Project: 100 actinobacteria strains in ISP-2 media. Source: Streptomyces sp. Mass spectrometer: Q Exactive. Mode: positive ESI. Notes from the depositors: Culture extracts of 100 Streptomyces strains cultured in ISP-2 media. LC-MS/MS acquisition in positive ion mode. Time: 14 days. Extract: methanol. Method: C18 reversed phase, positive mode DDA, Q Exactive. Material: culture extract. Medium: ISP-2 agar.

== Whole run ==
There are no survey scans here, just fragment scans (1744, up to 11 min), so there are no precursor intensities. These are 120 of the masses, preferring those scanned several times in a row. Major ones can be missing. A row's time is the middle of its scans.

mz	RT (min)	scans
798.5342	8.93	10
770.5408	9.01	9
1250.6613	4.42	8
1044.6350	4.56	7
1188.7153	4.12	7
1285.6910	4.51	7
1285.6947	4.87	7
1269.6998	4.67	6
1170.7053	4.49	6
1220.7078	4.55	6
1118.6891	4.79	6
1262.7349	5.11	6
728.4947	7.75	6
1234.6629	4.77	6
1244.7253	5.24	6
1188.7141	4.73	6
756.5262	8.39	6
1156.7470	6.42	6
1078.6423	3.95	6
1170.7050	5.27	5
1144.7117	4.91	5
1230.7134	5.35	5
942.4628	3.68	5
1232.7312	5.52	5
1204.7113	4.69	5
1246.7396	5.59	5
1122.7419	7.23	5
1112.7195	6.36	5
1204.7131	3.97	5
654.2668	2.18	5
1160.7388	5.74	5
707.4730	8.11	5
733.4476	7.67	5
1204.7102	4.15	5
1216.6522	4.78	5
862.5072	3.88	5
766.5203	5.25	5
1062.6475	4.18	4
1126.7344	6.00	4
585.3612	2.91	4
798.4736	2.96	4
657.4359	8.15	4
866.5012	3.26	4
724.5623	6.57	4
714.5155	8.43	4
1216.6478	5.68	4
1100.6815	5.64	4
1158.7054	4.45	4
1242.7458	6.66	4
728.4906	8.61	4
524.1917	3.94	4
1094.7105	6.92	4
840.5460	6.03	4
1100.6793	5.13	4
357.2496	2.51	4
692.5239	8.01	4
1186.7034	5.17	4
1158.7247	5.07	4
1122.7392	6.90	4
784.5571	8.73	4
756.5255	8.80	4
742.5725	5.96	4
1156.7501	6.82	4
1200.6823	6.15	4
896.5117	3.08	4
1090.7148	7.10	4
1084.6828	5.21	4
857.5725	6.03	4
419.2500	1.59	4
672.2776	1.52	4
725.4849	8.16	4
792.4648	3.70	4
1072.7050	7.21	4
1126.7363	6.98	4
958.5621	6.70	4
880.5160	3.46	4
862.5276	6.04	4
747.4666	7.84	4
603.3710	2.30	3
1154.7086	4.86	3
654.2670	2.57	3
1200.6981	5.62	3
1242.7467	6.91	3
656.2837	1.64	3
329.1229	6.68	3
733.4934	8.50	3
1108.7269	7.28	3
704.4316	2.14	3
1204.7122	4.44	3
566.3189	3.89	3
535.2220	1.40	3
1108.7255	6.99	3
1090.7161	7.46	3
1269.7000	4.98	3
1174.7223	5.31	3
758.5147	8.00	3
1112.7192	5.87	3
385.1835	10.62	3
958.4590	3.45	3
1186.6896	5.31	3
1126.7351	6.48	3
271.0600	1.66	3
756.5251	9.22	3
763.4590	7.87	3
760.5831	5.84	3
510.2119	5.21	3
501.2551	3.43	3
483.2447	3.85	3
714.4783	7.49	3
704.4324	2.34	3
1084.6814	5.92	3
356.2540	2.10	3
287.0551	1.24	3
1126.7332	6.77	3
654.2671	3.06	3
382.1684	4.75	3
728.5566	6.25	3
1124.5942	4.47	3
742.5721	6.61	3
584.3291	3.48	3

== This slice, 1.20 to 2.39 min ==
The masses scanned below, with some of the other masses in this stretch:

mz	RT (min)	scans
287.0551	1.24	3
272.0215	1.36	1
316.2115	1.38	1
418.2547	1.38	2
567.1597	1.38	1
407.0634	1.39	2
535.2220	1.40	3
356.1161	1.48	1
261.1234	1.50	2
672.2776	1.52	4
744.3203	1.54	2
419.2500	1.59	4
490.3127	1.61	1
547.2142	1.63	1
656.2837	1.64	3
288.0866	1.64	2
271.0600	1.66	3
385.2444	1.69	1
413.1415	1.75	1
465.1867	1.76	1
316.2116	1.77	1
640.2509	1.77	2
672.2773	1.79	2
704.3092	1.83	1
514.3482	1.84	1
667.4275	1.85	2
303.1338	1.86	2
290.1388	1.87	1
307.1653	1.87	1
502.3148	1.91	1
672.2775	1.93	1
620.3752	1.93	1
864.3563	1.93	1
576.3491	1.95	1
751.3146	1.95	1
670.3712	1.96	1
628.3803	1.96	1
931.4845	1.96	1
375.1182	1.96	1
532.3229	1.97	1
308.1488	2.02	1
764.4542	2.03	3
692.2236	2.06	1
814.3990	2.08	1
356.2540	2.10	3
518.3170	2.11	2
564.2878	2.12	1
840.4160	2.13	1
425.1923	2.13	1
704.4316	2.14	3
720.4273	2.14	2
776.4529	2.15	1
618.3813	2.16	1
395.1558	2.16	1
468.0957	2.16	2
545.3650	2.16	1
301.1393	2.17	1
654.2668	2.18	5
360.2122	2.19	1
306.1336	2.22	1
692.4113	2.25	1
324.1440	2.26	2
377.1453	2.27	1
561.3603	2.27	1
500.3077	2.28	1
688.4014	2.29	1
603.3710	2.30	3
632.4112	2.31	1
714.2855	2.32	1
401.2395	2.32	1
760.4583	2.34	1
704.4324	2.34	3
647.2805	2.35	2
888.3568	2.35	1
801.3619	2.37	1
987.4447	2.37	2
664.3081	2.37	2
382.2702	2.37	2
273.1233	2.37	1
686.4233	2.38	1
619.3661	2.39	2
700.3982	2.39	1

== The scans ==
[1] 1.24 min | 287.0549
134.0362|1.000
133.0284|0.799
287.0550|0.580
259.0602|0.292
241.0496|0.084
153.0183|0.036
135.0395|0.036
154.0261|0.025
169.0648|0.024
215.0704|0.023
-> The ion is C15H11O6+. Estimated probability 0.99.

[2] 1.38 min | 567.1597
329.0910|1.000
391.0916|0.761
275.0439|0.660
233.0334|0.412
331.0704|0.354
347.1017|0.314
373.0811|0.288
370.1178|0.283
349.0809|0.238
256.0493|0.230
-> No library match. Formula candidates: C24H33NaO12P+, score 0.12; C19H37O15P2+, score 0.12.

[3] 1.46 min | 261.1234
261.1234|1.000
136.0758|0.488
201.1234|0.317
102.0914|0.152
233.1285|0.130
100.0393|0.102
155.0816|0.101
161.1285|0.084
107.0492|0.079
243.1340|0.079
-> [M+H]+ of C14H16N2O3: cyclo(tyrosyl-prolyl), O=C1NC(Cc2ccc(O)cc2)C(=O)N2CCCC12, or an isomer much like it. Estimated probability 0.95. Likely class: Carboxylic acids and derivatives.
Possible structures for C14H16N2O3 [M+H]+ (probability):
  cyclo(tyrosyl-prolyl), O=C1NC(Cc2ccc(O)cc2)C(=O)N2CCCC12: 49%
  none of these: 51%

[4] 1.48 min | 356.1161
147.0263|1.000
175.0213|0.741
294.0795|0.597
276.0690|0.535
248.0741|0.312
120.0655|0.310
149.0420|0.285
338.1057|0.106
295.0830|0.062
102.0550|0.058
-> Ion C16H22NO6S+, likely [M+H]+ of C16H21NO6S; structure open. Estimated probability 0.72.

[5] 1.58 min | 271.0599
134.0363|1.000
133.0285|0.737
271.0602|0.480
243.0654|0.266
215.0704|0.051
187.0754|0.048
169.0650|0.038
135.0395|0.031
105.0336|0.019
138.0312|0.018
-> The ion is C15H11O5+. Estimated probability 0.99.

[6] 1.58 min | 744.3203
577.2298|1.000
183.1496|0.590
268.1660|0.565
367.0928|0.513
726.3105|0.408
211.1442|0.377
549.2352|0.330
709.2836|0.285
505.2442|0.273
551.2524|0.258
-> Level 4: C37H44F3N5O8 | [M+H]+.

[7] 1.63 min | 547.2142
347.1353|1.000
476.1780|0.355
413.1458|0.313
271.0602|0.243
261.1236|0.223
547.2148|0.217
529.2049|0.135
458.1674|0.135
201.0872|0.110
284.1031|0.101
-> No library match. No formula scored well. Mass differences fit H2O to 529.2049.

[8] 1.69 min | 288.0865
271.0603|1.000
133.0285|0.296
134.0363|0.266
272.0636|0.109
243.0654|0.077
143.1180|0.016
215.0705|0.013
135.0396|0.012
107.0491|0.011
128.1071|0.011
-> The ion is C15H14NO5+. Estimated probability 0.97.

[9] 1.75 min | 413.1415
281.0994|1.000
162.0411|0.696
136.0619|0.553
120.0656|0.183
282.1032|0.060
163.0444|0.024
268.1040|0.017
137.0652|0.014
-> [M+H]+, C15H20N6O8, CC(O)C(NC(=O)Nc1ncnc2c1ncn2C1OC(CO)C(O)C1O)C(=O)O, N6-Threonylcarbamoyladenosine [level 2]. (Purine nucleosides)

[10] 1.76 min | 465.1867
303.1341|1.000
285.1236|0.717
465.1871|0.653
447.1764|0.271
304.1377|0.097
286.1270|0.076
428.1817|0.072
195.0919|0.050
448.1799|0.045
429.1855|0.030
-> Ion C22H29N2O9+, likely [M+H]+ of C22H28N2O9; structure open. Estimated probability 0.98. Likely class: Harmala alkaloids.

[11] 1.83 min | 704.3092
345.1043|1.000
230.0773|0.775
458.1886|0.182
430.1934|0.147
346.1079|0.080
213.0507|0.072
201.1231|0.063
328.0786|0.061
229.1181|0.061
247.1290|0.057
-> Ion C28H46N7O14+, likely [M+H]+ of C28H45N7O14; structure open. Estimated probability 0.99.

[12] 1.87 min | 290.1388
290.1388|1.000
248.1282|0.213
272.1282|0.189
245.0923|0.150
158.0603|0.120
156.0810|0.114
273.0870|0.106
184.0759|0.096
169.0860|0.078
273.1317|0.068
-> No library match. No formula scored well. Mass differences fit H2O to 272.1282, C2H2O to 248.1282. Small ions: 156.0810 C11H10N+.

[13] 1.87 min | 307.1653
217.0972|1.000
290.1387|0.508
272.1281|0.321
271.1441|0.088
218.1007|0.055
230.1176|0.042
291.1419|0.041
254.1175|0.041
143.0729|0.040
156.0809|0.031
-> The ion is C16H23N2O4+. Estimated probability 1.00. Likely class: Indoles and derivatives.

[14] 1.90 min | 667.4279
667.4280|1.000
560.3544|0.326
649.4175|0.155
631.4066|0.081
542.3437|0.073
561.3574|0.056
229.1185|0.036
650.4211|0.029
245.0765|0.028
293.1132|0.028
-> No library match. Formula candidates: C34H59N4O9+, score 0.84. The first would be C34H58N4O9 as [M+H]+. Mass differences fit H2O to 649.4175, 2 H2O to 631.4066.

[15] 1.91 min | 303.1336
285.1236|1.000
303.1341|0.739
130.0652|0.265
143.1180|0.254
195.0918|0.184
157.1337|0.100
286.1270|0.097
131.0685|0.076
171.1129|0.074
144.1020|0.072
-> The ion is C16H19N2O4+. Estimated probability 0.99.
Possible structures for C16H18N2O4 [M+H]+ (probability):
  Aspergillspin B, OCC(O)C(O)CC(O)c1nccc2c1[nH]c1ccccc12: 39%
  none of these: 61%

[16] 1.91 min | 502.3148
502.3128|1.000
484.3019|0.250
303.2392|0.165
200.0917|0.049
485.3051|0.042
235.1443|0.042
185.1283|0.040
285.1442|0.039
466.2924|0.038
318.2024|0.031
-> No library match. No formula scored well.

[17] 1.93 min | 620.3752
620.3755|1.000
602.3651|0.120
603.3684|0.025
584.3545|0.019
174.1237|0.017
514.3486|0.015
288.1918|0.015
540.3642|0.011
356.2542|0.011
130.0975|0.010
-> Ion C29H54N3O11+, likely [M+H]+ of C29H53N3O11; structure open. Estimated probability 0.81.
Possible structures for C29H53N3O11 [M+H]+ (probability):
  NC(N)=NCCCC(O)CC(O)CC=CC(O)CC(O)CC=CC(O)CC(O)CC(O)CC=CC(O)CC(O)CC(=O)O (in silico): 19%
  none of these: 81%

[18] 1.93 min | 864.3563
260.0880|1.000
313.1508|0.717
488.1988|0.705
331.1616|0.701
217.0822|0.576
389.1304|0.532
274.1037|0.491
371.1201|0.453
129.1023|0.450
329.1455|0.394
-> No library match. No formula scored well. Small ions: 129.1023 C6H13N2O+.

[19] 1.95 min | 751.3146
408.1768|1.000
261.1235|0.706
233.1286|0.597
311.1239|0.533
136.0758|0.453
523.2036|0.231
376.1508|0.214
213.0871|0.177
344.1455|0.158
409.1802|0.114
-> Ion C33H47N6O14+, likely [M+H]+ of C33H46N6O14; structure open. Estimated probability 0.99. Likely class: Polypeptides.

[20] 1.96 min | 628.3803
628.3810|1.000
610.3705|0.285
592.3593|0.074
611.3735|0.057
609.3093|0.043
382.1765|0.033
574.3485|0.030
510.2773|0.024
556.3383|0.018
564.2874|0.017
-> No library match. No formula scored well. Mass differences fit H2O to 610.3705, 2 H2O to 592.3593, 3 H2O to 574.3485.

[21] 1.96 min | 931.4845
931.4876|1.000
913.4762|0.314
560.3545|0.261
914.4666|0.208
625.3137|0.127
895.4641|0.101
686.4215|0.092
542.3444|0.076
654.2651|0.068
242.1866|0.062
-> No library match. No formula scored well. Mass differences fit H2O to 913.4762, 2 H2O to 895.4641.

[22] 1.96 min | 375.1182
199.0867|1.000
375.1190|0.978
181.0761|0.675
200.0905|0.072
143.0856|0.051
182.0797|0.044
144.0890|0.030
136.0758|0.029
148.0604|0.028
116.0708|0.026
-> Ion C18H19N2O7+, likely [M+H]+ of C18H18N2O7; structure open. Estimated probability 0.96.
Possible structures for C18H18N2O7 [M+H]+ (probability):
  O=C(O)C1OC(OCc2nccc3c2[nH]c2ccccc23)C(O)C(O)C1O (in silico): 12%
  none of these: 88%

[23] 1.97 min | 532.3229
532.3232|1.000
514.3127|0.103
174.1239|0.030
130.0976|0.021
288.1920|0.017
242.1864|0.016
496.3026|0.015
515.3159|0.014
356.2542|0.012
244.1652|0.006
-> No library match. Formula candidates: C25H46N3O9+, score 0.52. The first would be C25H45N3O9 as [M+H]+. Mass differences fit H2O to 514.3127, 2 H2O to 496.3026. Small ions: 174.1239 C7H16N3O2+, 130.0976 C5H12N3O+.

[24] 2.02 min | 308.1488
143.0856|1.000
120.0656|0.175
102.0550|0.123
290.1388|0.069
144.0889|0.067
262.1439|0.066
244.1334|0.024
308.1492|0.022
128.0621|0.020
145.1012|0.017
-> Ion C16H22NO5+, likely [M+H]+ of C16H21NO5; structure open. Estimated probability 0.78. Likely class: Carboxylic acids and derivatives.

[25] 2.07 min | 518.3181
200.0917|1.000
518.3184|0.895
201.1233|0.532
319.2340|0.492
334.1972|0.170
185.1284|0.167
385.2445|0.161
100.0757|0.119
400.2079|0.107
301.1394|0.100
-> Ion C23H44N5O8+, likely [M+H]+ of C23H43N5O8; structure open. Estimated probability 0.98.
Possible structures for C23H43N5O8 [M+H]+ (probability):
  NCCCCCN(O)C(=O)CCC(=O)NCCCCCN(O)C(=O)CCC(=O)NCCCCC(=O)O (in silico): 9%
  CC(C)C(NC(=O)CCC(=O)N(O)CCCCCNC(=O)CCC(=O)N(O)CCCCCN)C(=O)O (in silico): 8%
  none of these: 83%

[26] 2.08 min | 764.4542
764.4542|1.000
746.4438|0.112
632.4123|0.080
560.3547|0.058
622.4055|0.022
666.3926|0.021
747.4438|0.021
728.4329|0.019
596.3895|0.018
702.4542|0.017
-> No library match. No formula scored well. Mass differences fit H2O to 746.4438, 2 H2O to 728.4329, C5H8O4 to 632.4123.

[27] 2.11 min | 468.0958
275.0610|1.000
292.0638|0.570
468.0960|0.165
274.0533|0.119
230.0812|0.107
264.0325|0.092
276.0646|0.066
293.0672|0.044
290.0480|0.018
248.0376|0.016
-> Precursor ion composition C20H22NO10S+; no structure assigned.

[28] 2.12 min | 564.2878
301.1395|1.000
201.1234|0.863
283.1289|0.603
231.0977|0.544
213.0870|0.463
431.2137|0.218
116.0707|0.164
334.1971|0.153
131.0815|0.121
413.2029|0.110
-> Tentative composition C23H42N5O11+. This ion alone may not settle the call. Estimated probability 0.75.

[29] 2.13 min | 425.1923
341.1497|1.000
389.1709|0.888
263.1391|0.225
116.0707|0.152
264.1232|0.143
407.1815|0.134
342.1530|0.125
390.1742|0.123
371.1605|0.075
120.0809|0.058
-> Ion C20H29N2O8+, likely [M+H]+ of C20H28N2O8; structure open. Estimated probability 0.98. Likely class: Carboxylic acids and derivatives.
Possible structures for C20H28N2O8 [M+H]+ (probability):
  O=C(CNC(Cc1ccccc1)C(=O)N1CCCC1C(=O)O)C(O)C(O)C(O)CO (in silico): 16%
  O=C(O)C1CCCN1C(=O)C(Cc1ccccc1)NCC1(O)OC(CO)C(O)C1O (in silico): 3%
  none of these: 81%

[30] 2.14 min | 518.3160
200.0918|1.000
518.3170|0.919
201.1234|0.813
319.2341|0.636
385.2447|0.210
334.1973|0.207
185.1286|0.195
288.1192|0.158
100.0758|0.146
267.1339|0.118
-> Ion C23H44N5O8+, likely [M+H]+ of C23H43N5O8; structure open. Estimated probability 0.96.
Possible structures for C23H43N5O8 [M+H]+ (probability):
  NCCCCCN(O)C(=O)CCC(=O)NCCCCCN(O)C(=O)CCC(=O)NCCCCC(=O)O (in silico): 9%
  CC(C)C(NC(=O)CCC(=O)N(O)CCCCCNC(=O)CCC(=O)N(O)CCCCCN)C(=O)O (in silico): 8%
  none of these: 83%

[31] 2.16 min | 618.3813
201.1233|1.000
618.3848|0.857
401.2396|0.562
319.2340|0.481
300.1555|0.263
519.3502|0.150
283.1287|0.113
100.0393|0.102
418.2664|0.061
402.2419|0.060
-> Ion C27H52N7O9+, likely [M+H]+ of C27H51N7O9; structure open. Estimated probability 0.99. Likely class: Fatty Acyls.
Possible structures for C27H51N7O9 [M+H]+ (probability):
  NCCCCCN(O)C(=O)CCC(=O)NCCCCCN(O)C(=O)CCC(=O)NCCCCCN(O)C(=O)CCC(N)=O (in silico): 13%
  none of these: 87%

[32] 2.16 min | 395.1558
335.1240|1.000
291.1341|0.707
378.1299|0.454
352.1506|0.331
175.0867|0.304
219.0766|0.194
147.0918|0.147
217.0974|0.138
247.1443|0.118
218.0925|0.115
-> The ion is C17H23N4O7+. Estimated probability 0.93.

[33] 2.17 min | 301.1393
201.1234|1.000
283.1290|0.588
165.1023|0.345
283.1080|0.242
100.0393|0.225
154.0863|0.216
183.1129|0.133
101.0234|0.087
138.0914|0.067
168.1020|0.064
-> The ion is C13H21N2O6+. Estimated probability 1.00.

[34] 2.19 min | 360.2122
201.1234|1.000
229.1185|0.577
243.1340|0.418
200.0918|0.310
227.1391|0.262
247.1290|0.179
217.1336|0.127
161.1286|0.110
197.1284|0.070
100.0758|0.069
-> Ion C16H30N3O6+, likely [M+H]+ of C16H29N3O6; structure open. Estimated probability 0.94.

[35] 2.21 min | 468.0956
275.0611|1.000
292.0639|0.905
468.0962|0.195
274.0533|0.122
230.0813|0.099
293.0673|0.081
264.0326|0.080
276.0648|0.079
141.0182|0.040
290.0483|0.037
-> Level 4: C20H22NO10S+.

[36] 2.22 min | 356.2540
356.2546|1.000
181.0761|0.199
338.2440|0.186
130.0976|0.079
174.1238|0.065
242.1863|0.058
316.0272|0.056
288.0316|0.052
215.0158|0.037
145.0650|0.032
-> Tentative composition C18H34N3O4+. Estimated probability 0.58.

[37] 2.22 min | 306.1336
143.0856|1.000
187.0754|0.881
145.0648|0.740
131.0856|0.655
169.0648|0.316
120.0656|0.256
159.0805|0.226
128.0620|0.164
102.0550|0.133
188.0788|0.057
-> The ion is C16H20NO5+. Estimated probability 1.00.

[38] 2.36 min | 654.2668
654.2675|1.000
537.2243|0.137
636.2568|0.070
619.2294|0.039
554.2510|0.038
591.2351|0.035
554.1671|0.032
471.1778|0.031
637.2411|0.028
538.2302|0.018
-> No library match. Formula candidates: C33H40N3O11+, score 0.27; C34H44N3O6S2+, score 0.12. Mass differences fit NH3 to 637.2411, H2O to 636.2568, H2O + NH3 to 619.2294.

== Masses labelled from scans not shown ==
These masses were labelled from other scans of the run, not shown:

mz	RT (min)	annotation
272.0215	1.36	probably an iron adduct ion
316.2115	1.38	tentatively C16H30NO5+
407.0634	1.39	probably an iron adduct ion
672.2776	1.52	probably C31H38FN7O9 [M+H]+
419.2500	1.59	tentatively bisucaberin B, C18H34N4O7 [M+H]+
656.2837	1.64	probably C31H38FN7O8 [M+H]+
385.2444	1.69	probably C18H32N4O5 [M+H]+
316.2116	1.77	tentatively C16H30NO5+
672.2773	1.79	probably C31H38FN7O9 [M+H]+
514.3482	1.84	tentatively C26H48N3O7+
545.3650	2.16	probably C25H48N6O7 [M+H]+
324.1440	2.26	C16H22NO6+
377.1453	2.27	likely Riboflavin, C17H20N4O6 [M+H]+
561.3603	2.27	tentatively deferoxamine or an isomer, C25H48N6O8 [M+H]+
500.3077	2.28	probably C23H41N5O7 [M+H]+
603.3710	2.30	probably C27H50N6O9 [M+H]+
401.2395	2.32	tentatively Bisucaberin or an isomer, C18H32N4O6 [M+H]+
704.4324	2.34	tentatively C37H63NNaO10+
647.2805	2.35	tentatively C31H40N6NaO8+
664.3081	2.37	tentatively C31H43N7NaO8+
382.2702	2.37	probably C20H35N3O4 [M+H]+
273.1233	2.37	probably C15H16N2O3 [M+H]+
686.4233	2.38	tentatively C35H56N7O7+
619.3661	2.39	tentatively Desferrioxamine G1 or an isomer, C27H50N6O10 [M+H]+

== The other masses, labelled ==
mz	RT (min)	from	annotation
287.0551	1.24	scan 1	C15H11O6+
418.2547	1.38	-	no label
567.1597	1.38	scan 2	no label
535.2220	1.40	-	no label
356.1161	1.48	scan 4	probably C16H21NO6S [M+H]+
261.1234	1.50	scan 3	cyclo(tyrosyl-prolyl) or an isomer, C14H16N2O3 [M+H]+
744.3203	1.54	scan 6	probably C37H44F3N5O8 [M+H]+
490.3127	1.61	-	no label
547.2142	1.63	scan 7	no label
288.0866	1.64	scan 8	C15H14NO5+
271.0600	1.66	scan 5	C15H11O5+
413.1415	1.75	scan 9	putatively N6-Threonylcarbamoyladenosine, C15H20N6O8 [M+H]+
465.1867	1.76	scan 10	probably C22H28N2O9 [M+H]+
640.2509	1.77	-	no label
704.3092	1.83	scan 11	probably C28H45N7O14 [M+H]+
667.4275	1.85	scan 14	no label
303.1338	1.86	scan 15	C16H19N2O4+
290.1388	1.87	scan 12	no label
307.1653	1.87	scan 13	C16H23N2O4+
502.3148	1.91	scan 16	no label
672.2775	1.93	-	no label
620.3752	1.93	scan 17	probably C29H53N3O11 [M+H]+
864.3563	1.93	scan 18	no label
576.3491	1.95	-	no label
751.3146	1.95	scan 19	probably C33H46N6O14 [M+H]+
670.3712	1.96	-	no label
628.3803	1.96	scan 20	no label
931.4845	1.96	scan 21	no label
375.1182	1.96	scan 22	probably C18H18N2O7 [M+H]+
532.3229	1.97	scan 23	no label
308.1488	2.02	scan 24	probably C16H21NO5 [M+H]+
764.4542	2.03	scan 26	no label
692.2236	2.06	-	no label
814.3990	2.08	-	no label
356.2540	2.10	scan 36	tentatively C18H34N3O4+
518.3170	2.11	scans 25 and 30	probably C23H43N5O8 [M+H]+
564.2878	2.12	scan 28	tentatively C23H42N5O11+
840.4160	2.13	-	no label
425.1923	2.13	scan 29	probably C20H28N2O8 [M+H]+
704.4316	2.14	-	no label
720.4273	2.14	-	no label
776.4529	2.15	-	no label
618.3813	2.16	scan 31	probably C27H51N7O9 [M+H]+
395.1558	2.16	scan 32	C17H23N4O7+
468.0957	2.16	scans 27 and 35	C20H22NO10S+
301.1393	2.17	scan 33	C13H21N2O6+
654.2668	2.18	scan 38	no label
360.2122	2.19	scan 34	probably C16H29N3O6 [M+H]+
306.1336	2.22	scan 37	C16H20NO5+
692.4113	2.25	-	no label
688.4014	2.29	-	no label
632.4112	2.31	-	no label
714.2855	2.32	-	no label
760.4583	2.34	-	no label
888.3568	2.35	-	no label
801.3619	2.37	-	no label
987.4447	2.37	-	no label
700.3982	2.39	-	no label